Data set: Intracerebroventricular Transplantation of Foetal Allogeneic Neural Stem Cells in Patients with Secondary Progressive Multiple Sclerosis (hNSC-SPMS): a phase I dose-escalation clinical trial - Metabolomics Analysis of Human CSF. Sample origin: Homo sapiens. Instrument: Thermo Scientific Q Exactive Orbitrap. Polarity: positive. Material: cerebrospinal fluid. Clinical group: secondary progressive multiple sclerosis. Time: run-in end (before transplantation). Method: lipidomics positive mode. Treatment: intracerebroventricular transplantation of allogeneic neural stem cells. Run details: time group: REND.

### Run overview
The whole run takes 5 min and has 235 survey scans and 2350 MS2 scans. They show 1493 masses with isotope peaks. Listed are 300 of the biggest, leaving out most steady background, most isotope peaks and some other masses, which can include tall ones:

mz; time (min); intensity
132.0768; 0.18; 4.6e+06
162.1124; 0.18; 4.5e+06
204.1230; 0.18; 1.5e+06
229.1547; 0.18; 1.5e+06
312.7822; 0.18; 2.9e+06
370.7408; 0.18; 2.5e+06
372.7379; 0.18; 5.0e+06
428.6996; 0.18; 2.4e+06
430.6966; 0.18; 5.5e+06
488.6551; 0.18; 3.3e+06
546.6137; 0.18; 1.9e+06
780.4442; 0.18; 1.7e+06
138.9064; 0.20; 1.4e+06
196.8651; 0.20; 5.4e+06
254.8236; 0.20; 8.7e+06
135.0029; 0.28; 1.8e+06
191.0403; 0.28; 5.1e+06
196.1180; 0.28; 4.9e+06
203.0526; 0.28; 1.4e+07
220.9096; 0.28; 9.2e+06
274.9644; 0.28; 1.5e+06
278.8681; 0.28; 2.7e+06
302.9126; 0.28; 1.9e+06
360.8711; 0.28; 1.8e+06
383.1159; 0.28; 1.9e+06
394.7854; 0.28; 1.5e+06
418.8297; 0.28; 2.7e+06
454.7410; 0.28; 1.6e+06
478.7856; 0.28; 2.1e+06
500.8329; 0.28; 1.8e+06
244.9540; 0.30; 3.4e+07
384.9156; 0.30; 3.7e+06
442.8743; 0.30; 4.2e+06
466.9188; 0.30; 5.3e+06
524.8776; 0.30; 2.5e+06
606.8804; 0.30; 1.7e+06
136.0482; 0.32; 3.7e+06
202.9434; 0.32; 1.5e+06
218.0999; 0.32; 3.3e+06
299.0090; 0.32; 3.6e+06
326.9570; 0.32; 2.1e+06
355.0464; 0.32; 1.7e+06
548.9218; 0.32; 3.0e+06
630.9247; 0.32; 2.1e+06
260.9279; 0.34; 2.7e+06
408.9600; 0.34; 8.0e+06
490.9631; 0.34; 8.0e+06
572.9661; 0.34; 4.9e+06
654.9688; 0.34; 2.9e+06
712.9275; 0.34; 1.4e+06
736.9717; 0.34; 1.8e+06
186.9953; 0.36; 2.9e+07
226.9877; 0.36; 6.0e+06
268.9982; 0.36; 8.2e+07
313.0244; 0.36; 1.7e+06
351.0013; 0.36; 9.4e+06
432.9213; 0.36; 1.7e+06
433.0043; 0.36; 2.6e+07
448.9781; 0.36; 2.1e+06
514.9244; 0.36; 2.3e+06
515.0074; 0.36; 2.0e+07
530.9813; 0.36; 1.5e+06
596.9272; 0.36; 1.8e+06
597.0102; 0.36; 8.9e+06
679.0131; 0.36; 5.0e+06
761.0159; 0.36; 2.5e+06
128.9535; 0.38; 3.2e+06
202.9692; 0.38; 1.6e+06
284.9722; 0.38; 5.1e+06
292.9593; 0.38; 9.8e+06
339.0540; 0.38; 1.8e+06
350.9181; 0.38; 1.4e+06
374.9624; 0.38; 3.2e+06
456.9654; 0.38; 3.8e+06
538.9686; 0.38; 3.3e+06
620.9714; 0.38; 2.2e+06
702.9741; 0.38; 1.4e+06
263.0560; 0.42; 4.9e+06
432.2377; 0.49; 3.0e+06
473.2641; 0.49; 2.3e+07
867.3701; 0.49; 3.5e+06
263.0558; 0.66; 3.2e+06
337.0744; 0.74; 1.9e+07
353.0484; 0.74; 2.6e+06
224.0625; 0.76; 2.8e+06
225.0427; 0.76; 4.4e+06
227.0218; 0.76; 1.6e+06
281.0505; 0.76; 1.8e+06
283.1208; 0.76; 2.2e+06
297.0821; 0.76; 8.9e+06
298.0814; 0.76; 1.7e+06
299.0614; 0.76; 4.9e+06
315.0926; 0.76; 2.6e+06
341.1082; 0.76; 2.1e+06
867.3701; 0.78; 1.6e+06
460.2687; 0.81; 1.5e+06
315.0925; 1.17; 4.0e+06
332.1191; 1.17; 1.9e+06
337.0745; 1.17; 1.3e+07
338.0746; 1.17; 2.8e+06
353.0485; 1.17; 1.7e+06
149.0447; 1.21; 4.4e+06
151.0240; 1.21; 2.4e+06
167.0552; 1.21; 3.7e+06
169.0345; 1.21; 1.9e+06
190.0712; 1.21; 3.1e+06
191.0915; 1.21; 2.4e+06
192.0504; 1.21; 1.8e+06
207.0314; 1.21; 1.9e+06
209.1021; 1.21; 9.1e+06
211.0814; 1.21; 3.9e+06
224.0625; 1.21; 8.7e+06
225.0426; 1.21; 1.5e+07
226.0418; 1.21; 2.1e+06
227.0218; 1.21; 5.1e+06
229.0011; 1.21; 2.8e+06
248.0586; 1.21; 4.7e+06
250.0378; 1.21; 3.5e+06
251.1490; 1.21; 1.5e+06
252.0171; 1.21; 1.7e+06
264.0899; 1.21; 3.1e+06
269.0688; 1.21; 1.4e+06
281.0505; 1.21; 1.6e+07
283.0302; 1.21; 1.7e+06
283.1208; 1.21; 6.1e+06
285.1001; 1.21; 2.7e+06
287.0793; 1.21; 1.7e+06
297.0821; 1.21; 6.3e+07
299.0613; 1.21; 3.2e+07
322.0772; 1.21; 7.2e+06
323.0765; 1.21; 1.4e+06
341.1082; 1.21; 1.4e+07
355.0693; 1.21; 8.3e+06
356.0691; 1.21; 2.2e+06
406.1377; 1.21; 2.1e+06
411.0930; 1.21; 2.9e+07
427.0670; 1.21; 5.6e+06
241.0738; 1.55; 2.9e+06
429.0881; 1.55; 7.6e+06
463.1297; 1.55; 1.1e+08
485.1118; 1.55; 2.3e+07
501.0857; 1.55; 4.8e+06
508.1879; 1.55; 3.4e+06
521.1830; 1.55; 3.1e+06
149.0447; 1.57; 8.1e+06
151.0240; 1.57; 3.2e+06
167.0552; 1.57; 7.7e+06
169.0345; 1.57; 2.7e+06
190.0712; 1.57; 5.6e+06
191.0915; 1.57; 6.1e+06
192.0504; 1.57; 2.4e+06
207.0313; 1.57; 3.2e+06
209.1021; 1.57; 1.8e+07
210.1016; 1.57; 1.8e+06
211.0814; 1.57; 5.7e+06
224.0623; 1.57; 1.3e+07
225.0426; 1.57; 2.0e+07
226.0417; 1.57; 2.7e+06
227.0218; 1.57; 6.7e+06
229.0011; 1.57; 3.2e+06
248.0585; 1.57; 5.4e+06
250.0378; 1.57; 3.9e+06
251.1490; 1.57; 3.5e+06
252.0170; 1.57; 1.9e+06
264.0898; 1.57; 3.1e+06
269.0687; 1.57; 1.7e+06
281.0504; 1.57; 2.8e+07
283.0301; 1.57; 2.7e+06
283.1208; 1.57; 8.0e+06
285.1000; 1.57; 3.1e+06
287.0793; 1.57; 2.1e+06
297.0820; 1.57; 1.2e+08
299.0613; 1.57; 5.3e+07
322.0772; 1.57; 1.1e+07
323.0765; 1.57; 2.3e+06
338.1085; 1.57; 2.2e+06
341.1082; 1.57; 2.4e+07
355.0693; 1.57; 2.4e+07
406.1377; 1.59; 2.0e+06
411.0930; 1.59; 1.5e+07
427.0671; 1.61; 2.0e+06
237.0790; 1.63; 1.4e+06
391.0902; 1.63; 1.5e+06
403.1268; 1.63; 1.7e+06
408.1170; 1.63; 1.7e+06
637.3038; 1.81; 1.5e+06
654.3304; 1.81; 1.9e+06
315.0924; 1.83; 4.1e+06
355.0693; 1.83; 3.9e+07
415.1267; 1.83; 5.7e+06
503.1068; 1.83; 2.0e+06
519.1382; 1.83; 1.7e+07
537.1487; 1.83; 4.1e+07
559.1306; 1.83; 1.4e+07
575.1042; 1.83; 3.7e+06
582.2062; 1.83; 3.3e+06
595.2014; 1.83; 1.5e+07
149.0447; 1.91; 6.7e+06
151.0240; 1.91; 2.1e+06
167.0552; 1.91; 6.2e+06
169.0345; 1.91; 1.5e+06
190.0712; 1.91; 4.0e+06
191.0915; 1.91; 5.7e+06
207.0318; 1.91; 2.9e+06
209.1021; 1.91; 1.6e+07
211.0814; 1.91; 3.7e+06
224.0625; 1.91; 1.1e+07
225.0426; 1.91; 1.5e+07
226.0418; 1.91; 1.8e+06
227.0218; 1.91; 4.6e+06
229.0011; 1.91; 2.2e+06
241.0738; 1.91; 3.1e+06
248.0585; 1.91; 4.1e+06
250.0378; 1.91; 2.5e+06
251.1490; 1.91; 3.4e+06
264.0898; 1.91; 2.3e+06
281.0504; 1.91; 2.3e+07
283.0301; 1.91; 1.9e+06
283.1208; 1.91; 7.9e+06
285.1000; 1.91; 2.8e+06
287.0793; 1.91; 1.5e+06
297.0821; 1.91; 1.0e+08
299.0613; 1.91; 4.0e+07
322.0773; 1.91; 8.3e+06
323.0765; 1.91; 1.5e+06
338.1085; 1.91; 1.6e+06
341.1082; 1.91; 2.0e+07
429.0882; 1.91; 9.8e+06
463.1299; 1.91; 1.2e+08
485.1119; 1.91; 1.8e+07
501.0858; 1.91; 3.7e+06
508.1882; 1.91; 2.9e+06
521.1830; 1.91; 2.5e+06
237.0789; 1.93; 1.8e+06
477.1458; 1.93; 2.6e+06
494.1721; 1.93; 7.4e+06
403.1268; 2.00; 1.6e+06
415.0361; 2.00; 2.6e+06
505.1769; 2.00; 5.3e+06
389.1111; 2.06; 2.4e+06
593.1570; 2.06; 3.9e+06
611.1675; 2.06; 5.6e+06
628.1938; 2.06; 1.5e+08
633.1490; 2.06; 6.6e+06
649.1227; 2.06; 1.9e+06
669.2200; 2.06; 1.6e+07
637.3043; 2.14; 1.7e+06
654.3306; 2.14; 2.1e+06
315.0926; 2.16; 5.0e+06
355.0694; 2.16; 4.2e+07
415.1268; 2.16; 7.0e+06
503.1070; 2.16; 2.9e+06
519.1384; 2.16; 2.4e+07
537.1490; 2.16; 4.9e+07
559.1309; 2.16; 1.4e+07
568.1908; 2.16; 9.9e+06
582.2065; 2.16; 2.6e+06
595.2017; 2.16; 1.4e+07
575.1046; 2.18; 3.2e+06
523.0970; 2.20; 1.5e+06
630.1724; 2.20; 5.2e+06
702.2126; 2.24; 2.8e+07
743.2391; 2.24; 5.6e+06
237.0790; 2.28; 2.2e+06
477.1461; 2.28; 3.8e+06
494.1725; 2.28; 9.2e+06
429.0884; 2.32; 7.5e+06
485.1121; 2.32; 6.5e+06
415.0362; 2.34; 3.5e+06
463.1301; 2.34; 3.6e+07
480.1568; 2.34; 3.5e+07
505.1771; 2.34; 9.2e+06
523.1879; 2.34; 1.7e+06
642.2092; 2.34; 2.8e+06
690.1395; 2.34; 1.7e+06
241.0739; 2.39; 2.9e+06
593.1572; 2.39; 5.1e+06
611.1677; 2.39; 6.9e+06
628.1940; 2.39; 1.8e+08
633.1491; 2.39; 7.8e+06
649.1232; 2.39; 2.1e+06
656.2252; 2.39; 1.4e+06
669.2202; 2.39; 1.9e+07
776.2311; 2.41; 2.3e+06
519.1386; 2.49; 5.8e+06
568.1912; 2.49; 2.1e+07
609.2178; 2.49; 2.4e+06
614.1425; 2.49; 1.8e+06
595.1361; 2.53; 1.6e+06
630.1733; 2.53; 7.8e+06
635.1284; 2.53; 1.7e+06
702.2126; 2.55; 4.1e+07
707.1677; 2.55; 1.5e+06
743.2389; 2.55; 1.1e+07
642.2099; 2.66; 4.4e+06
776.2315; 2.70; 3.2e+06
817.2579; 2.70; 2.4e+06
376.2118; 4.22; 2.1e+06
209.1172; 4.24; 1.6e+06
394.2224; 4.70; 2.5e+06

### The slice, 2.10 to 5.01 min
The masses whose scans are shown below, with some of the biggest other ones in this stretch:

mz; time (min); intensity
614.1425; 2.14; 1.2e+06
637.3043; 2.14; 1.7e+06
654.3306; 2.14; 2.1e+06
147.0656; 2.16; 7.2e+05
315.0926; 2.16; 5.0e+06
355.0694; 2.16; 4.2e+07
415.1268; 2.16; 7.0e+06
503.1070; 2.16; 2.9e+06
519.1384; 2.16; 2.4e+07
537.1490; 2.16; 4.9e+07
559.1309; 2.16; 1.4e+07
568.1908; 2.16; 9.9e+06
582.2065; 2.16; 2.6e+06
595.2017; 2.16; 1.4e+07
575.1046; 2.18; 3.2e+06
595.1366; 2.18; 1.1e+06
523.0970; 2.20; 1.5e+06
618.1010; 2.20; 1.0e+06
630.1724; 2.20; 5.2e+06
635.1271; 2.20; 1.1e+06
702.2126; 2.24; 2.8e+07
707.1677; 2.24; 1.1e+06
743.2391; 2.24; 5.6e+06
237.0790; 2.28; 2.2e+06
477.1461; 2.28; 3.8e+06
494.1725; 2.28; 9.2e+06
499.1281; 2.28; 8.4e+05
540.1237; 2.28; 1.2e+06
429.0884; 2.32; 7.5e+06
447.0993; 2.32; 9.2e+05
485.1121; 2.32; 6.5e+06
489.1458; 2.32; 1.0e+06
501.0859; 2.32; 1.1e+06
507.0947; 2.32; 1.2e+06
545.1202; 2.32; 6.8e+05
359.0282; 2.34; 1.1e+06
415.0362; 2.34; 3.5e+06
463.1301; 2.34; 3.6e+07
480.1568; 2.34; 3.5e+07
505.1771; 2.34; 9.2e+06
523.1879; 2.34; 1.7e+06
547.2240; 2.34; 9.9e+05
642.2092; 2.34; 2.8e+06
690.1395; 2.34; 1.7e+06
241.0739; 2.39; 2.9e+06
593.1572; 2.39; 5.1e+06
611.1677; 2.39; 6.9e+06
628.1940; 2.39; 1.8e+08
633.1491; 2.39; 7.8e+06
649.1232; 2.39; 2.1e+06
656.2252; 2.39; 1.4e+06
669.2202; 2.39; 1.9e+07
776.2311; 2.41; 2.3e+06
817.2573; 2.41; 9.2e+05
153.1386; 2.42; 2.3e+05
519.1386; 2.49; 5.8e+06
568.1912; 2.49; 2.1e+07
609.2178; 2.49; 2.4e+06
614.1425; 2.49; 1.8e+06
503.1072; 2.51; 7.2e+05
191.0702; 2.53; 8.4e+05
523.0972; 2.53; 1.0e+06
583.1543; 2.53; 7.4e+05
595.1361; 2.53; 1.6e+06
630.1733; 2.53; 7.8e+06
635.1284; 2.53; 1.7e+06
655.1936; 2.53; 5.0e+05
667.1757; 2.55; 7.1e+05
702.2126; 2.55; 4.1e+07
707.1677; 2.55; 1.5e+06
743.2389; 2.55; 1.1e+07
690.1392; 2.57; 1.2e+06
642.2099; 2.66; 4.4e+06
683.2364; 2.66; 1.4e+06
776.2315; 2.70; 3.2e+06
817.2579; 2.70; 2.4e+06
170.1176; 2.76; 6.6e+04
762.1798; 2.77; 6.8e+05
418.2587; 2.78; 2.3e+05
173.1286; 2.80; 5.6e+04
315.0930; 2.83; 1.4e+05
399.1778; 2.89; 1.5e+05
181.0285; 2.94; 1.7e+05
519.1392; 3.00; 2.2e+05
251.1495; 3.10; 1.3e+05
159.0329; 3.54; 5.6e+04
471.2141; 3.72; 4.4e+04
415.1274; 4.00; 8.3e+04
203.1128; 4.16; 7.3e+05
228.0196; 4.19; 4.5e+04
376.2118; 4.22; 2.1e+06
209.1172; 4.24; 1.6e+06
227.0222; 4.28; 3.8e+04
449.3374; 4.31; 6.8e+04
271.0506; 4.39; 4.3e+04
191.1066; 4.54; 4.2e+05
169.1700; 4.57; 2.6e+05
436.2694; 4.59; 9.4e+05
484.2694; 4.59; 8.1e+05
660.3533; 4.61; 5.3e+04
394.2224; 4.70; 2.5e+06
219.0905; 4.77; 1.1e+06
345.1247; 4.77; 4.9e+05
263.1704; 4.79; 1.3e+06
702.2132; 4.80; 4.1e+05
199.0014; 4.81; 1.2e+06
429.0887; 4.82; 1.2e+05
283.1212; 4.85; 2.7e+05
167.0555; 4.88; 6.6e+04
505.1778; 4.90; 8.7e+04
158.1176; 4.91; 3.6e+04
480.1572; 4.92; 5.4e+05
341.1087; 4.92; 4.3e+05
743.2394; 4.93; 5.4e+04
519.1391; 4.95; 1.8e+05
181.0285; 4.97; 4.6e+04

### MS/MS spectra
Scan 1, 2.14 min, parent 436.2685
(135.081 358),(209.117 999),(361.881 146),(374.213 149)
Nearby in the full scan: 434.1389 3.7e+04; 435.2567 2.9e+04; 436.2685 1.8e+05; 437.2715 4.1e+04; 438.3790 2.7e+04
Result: Likely CC(C)OCC(O)COc1ccc(C(C)(C)c2ccc(OCC(O)CO)cc2)cc1 (C24H34O6, [M+NH4]+). Class: Benzene and substituted derivatives. This scan alone may not settle the call.
Structure candidates for C24H34O6 [M+NH4]+, most likely first: 0.73 CC(C)OCC(O)COc1ccc(C(C)(C)c2ccc(OCC(O)CO)cc2)cc1; 0.27 none of these

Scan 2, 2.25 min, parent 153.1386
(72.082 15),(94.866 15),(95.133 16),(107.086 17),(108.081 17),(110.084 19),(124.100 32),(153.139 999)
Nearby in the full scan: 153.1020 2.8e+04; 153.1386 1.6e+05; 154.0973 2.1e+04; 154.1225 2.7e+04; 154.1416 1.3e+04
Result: Fragments: 108.081 C7H10N+, 107.086 C8H11+, 72.082 C4H10N+. Ion formula C9H17N2+; adduct and structure open.

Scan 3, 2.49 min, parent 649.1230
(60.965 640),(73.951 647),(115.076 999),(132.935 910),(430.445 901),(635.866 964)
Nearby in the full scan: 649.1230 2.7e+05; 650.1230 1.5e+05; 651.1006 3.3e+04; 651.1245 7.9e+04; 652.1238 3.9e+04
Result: Reads as inorganic or metal-containing ion.

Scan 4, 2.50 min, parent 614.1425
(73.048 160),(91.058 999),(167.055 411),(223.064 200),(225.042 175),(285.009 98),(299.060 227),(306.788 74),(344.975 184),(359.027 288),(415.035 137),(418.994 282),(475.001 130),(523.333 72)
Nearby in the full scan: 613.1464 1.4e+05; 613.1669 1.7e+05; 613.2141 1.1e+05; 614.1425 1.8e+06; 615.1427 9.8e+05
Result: Reads as siloxane background ion.

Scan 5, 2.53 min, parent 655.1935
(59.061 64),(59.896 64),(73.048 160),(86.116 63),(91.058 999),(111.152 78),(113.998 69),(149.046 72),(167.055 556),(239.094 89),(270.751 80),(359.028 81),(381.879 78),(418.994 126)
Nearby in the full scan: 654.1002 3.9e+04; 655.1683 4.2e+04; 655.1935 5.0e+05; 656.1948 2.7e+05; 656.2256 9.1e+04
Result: Reads as siloxane background ion.

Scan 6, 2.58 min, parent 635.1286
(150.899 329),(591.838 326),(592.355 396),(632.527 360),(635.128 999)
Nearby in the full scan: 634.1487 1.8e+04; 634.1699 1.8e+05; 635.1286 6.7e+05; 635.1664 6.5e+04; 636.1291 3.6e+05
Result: Reads as inorganic or metal-containing ion.

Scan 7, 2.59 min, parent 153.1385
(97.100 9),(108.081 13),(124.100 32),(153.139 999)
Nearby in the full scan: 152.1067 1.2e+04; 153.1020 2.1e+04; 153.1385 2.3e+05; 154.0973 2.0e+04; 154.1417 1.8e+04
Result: Ion formula C9H17N2+; adduct and structure open.

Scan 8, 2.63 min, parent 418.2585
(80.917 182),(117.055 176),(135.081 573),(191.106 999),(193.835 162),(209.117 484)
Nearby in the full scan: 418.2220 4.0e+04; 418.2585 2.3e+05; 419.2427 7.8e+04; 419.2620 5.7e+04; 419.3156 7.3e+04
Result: Peaks explained: 209.117 C12H17O3+, 191.106 C12H15O2+, 135.081 C9H11O+, 117.055 C5H9O3+. Likely formula C24H32O5 ([M+NH4]+, ion C24H36NO5+). Class: Benzene and substituted derivatives.
Structure candidates for C24H32O5 [M+NH4]+, most likely first: 0.27 CCCOCC(O)COc1ccc(C(C)(C)c2ccc(OCC3CO3)cc2)cc1; 0.16 CC(C)OCC(O)COc1ccc(C(C)(C)c2ccc(OCC3CO3)cc2)cc1 (in silico); 0.57 none of these

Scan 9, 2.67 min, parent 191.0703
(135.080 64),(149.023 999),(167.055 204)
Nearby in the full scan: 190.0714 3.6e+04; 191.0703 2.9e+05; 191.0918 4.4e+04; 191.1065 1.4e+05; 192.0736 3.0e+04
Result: Assigned ions: 149.023 C8H5O3+, 135.080 C9H11O+. Ion formula C11H11O3+; adduct and structure open.

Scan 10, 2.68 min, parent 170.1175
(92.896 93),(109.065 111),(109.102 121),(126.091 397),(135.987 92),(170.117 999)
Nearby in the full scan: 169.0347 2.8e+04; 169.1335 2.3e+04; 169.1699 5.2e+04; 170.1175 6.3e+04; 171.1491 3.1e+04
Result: Fragments: 126.091 C7H12NO+, 109.102 C8H13+, 109.065 C7H9O+. Ion formula C9H16NO2+; adduct and structure open.

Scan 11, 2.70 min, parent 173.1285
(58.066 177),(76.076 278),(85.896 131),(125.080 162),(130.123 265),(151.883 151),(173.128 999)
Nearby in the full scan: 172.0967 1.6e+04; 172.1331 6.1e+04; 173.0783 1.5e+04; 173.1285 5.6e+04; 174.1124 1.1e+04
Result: Fragment formulas: 130.123 C7H16NO+, 76.076 C3H10NO+, 58.066 C3H8N+. Ion formula C8H17N2O2+; adduct and structure open.

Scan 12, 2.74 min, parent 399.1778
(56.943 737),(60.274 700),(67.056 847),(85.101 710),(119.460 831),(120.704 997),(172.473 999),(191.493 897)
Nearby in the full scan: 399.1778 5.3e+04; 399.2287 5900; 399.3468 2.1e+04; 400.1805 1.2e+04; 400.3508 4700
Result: Ion formula C21H28NaO6+; adduct and structure open. This ion alone may not settle the call. Some main peaks are unassigned, so the spectrum may be mixed.

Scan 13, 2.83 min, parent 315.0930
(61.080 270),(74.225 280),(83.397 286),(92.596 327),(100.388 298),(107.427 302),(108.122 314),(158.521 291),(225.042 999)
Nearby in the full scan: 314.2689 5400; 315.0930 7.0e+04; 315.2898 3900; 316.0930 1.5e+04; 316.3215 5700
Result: Reads as siloxane background ion. This scan alone may not settle the call.

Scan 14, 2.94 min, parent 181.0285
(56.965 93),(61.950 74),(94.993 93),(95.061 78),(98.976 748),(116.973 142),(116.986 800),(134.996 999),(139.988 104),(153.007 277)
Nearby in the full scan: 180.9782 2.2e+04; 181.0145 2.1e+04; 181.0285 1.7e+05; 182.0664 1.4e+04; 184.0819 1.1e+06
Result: Reads as inorganic or metal-containing ion.

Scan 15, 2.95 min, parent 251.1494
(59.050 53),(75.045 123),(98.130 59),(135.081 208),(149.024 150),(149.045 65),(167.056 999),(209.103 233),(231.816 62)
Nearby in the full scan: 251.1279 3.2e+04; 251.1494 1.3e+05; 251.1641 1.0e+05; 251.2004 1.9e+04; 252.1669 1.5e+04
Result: No annotation. The spectrum may be mixed.

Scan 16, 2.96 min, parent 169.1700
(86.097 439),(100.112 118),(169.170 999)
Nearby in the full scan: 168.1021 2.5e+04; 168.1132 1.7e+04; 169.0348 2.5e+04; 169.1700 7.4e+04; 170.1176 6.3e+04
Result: Assigned product ions: 100.112 C6H14N+, 86.097 C5H12N+. Likely formula C10H20N2 ([M+H]+, ion C10H21N2+). The spectrum may be mixed.
Structure candidates for C10H20N2 [M+H]+, most likely first: 0.10 4-Piperidinopiperidine, C1CCN(C2CCNCC2)CC1; 0.90 none of these

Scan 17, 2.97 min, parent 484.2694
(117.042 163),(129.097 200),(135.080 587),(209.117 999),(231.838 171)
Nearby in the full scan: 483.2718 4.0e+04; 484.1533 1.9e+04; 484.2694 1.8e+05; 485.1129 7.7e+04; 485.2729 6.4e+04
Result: Ion formula probably C28H38NO6+. This ion alone may not settle the call.

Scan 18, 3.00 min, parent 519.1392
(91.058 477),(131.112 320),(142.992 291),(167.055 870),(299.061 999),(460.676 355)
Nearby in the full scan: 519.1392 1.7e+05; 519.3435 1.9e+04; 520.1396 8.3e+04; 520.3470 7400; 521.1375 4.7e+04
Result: Reads as siloxane background ion.

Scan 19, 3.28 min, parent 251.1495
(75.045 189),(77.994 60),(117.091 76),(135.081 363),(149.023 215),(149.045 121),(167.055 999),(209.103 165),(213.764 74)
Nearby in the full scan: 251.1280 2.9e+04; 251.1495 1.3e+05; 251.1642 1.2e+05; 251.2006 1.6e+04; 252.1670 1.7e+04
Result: No confident match or formula. The spectrum may be mixed.

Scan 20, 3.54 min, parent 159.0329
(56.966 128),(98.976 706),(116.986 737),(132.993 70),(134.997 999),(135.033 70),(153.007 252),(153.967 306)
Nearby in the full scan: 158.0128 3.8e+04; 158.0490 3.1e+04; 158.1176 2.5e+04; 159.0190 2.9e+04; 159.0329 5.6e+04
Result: Reads as inorganic or metal-containing ion. The spectrum may be mixed.

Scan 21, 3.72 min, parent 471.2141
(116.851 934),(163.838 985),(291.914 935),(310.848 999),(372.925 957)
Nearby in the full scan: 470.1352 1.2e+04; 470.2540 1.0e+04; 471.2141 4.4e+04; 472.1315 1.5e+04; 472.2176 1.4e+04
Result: Ion formula probably C28H32NaO5+. This ion alone may not settle the call. Some main peaks are unassigned, so the spectrum may be mixed.

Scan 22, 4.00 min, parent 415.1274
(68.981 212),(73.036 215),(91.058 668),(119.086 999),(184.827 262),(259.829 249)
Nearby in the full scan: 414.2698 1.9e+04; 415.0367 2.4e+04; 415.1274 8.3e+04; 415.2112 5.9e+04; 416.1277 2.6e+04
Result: Reads as siloxane background ion. This scan alone may not settle the call. The spectrum may be mixed.

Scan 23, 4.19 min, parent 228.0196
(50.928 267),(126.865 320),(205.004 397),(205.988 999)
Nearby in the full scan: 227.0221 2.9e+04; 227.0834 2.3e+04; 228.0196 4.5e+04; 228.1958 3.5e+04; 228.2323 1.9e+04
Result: Reads as inorganic or metal-containing ion. The spectrum may be mixed.

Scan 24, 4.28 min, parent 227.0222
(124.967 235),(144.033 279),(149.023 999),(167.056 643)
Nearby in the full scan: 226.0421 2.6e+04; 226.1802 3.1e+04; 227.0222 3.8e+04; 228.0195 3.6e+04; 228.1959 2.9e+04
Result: Reads as siloxane background ion. This scan alone may not settle the call. The spectrum may be mixed.

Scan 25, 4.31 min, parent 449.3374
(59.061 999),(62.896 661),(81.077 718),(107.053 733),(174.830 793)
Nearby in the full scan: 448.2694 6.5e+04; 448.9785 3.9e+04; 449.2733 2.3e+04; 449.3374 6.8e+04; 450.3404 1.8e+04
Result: Ion formula probably C26H45N2O4+. Some main peaks are unassigned, so the spectrum may be mixed. The spectrum may be mixed.

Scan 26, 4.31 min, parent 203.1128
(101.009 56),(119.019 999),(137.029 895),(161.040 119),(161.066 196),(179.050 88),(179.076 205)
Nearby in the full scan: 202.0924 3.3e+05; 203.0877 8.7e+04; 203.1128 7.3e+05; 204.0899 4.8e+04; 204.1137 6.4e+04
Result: Probably not a sample metabolite as such: magnesium adduct ion, MgC8H19O4+.

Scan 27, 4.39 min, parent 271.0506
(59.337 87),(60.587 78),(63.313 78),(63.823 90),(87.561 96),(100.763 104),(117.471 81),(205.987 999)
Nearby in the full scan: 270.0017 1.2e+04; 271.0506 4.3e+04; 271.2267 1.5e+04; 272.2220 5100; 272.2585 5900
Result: Reads as inorganic or metal-containing ion. This scan alone may not settle the call.

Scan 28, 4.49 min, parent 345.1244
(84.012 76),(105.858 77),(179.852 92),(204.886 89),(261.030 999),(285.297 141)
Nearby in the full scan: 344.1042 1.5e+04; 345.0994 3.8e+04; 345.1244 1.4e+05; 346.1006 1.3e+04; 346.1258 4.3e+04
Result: Ranked ion formulas (unconfirmed): C18H18FN2O4+, score 0.13.

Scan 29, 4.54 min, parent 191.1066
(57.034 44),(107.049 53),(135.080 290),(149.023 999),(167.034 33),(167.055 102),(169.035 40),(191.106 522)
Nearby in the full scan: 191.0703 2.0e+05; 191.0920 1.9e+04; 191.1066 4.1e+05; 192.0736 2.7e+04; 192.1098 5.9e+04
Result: Ion formula C12H15O2+; adduct and structure open. This ion alone may not settle the call. Some main peaks are unassigned, so the spectrum may be mixed.

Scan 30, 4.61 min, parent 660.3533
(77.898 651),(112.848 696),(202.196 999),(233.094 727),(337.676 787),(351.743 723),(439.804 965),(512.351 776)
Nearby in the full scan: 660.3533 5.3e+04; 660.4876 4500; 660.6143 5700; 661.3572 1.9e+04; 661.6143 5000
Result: Ion formula probably C39H50NO8+. This ion alone may not settle the call. Some main peaks are unassigned, so the spectrum may be mixed.

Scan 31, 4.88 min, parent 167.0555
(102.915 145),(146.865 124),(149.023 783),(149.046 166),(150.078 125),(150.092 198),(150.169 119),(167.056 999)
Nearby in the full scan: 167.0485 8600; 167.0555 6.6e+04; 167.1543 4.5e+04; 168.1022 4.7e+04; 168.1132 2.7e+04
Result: Not annotated. The spectrum may be mixed.

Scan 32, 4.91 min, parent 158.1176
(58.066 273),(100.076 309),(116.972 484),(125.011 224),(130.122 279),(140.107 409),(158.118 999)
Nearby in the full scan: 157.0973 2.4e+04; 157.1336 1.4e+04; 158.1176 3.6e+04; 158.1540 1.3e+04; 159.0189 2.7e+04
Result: Mass differences fit H2O to 140.107, CO to 130.122. Assigned ions: 140.107 C8H14NO+, 100.076 C5H10NO+. Ion formula C8H16NO2+; adduct and structure open. The spectrum may be mixed.

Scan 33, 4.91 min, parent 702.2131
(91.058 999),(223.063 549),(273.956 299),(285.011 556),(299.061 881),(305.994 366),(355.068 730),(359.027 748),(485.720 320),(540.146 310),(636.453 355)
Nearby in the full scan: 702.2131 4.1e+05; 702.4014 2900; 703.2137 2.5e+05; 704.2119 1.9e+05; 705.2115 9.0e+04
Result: Reads as siloxane background ion.

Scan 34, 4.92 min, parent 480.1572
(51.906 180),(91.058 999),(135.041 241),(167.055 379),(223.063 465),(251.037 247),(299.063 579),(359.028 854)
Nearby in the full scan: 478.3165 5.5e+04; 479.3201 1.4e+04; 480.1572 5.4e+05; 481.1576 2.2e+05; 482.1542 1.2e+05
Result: Reads as siloxane background ion.

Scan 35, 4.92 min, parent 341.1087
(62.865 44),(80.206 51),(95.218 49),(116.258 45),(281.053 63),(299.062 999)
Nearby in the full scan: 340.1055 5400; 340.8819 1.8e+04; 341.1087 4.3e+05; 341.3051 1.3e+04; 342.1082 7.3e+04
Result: Reads as siloxane background ion.

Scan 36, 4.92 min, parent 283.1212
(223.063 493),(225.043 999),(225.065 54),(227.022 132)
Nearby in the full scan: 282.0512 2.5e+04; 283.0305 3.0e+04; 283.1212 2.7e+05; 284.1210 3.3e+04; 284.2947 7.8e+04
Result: Reads as siloxane background ion.

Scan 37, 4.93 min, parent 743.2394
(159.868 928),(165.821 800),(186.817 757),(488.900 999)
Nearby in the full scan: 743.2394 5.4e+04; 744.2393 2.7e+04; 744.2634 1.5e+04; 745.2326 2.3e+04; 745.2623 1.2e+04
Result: Ion formula probably C33H43O19+. Some main peaks are unassigned, so the spectrum may be mixed.

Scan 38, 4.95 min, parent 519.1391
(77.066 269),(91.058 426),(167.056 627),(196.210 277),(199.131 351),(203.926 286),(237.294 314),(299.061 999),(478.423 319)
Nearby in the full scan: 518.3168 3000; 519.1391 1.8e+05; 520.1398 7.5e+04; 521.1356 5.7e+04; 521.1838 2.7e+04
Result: Reads as siloxane background ion. This scan alone may not settle the call.

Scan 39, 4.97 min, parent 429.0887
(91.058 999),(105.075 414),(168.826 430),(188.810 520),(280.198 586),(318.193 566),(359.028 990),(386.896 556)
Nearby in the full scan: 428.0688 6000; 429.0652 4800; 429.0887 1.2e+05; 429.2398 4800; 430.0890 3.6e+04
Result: Reads as siloxane background ion. This scan alone may not settle the call.

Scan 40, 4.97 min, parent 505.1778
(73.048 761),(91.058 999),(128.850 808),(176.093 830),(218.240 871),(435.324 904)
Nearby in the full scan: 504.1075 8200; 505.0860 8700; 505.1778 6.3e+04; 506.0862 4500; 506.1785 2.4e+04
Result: Reads as siloxane background ion. This scan alone may not settle the call.

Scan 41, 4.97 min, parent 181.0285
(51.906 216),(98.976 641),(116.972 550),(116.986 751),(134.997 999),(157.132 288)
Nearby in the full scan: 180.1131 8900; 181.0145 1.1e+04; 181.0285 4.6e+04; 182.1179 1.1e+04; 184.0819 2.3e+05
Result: Reads as inorganic or metal-containing ion. The spectrum may be mixed.

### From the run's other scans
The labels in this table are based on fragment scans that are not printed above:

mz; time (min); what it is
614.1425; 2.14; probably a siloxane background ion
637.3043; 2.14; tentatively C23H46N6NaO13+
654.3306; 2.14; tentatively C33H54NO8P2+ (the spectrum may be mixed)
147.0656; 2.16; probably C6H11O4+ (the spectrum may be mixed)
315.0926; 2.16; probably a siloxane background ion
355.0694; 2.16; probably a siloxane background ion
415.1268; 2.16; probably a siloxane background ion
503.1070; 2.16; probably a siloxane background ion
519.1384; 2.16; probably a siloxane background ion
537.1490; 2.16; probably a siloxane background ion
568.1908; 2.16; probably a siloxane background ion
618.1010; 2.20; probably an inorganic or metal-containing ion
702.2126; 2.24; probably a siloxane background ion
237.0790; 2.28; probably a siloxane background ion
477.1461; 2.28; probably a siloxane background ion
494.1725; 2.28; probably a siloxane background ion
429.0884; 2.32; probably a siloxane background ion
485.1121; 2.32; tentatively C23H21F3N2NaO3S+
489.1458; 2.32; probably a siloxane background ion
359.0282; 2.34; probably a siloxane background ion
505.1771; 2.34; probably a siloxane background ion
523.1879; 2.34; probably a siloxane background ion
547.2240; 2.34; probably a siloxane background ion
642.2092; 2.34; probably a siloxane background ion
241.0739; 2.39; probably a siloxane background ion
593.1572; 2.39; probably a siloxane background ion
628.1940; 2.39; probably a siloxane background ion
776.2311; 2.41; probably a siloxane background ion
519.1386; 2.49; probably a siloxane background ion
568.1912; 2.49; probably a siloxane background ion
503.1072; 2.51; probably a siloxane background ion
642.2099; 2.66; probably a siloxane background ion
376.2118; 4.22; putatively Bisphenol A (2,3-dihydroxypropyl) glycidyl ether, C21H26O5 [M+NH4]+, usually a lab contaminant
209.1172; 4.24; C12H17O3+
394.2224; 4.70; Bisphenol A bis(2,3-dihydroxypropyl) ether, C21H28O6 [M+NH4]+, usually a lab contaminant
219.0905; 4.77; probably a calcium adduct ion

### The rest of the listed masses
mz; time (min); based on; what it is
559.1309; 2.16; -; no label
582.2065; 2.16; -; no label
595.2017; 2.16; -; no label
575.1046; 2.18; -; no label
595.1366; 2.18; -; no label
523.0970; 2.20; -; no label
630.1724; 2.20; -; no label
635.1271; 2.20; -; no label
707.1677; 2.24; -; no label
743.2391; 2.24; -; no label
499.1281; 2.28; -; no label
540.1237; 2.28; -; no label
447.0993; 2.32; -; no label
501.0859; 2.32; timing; probably [M+K]+ of the molecule that gives 485.1121 (tentatively C23H21F3N2O3S)
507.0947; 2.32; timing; probably [M+2Na-H]+ of the molecule that gives 485.1121 (tentatively C23H21F3N2O3S)
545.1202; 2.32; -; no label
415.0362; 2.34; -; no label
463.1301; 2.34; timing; probably [M+H]+ of the molecule that gives 485.1121 (tentatively C23H21F3N2O3S)
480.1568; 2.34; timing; probably [M+NH4]+ of the molecule that gives 485.1121 (tentatively C23H21F3N2O3S)
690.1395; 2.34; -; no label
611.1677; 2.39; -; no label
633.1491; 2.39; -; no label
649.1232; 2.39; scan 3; probably an inorganic or metal-containing ion
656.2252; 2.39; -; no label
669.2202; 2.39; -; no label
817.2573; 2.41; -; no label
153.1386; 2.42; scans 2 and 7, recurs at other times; C9H17N2+ (perhaps background, or a peak's tail)
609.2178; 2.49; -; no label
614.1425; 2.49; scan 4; probably a siloxane background ion
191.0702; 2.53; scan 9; C11H11O3+
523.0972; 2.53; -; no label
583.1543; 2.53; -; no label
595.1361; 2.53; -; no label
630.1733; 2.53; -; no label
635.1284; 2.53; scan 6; probably an inorganic or metal-containing ion
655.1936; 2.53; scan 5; probably a siloxane background ion
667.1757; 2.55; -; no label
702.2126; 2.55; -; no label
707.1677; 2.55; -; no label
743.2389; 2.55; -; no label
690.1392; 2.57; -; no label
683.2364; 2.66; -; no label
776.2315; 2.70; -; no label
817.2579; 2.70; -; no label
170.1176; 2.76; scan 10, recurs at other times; C9H16NO2+ (perhaps background, or a peak's tail)
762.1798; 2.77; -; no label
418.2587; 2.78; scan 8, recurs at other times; probably C24H32O5 [M+NH4]+ (perhaps background, or a peak's tail)
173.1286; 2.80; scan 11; C8H17N2O2+
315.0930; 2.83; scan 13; probably a siloxane background ion
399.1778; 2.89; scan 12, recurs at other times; probably C21H28NaO6+ (the spectrum may be mixed) (perhaps background, or a peak's tail)
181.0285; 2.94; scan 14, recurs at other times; probably an inorganic or metal-containing ion (perhaps background, or a peak's tail)
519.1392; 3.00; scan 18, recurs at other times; probably a siloxane background ion (perhaps background, or a peak's tail)
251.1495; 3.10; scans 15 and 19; no label
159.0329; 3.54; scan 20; probably an inorganic or metal-containing ion
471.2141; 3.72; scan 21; tentatively C28H32NaO5+ (the spectrum may be mixed)
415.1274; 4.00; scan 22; probably a siloxane background ion
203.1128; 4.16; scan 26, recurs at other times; probably a magnesium adduct ion (perhaps background, or a peak's tail)
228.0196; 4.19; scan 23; probably an inorganic or metal-containing ion
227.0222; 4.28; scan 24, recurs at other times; probably a siloxane background ion (perhaps background, or a peak's tail)
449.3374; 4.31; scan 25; tentatively C26H45N2O4+ (the spectrum may be mixed)
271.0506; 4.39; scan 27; probably an inorganic or metal-containing ion
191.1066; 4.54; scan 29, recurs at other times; probably C12H15O2+ (the spectrum may be mixed) (perhaps background, or a peak's tail)
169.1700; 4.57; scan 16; probably C10H20N2 [M+H]+ (the spectrum may be mixed)
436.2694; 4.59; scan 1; likely CC(C)OCC(O)COc1ccc(C(C)(C)c2ccc(OCC(O)CO)cc2)cc1, C24H34O6 [M+NH4]+, usually a lab contaminant
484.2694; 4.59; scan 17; tentatively C28H38NO6+
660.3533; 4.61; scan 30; tentatively C39H50NO8+ (the spectrum may be mixed)
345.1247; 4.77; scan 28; no label
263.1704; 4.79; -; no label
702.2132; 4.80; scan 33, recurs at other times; probably a siloxane background ion (perhaps background, or a peak's tail)
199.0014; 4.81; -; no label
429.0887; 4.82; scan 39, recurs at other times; probably a siloxane background ion (perhaps background, or a peak's tail)
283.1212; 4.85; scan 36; probably a siloxane background ion
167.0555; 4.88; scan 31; no label
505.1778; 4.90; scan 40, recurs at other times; probably a siloxane background ion (perhaps background, or a peak's tail)
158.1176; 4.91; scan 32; C8H16NO2+ (the spectrum may be mixed)
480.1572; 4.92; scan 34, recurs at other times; probably a siloxane background ion (perhaps background, or a peak's tail)
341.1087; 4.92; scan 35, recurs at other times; probably a siloxane background ion (perhaps background, or a peak's tail)
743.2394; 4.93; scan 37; tentatively C33H43O19+ (the spectrum may be mixed)
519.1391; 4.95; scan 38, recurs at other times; probably a siloxane background ion (perhaps background, or a peak's tail)
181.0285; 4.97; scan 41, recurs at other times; probably an inorganic or metal-containing ion (perhaps background, or a peak's tail)

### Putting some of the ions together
- At 2.32 min, 5 masses probably come from one molecule, C23H21F3N2O3S: 485.1121 [M+Na]+, 463.1301 [M+H]+, 480.1568 [M+NH4]+, 501.0859 [M+K]+ and 507.0947 [M+2Na-H]+.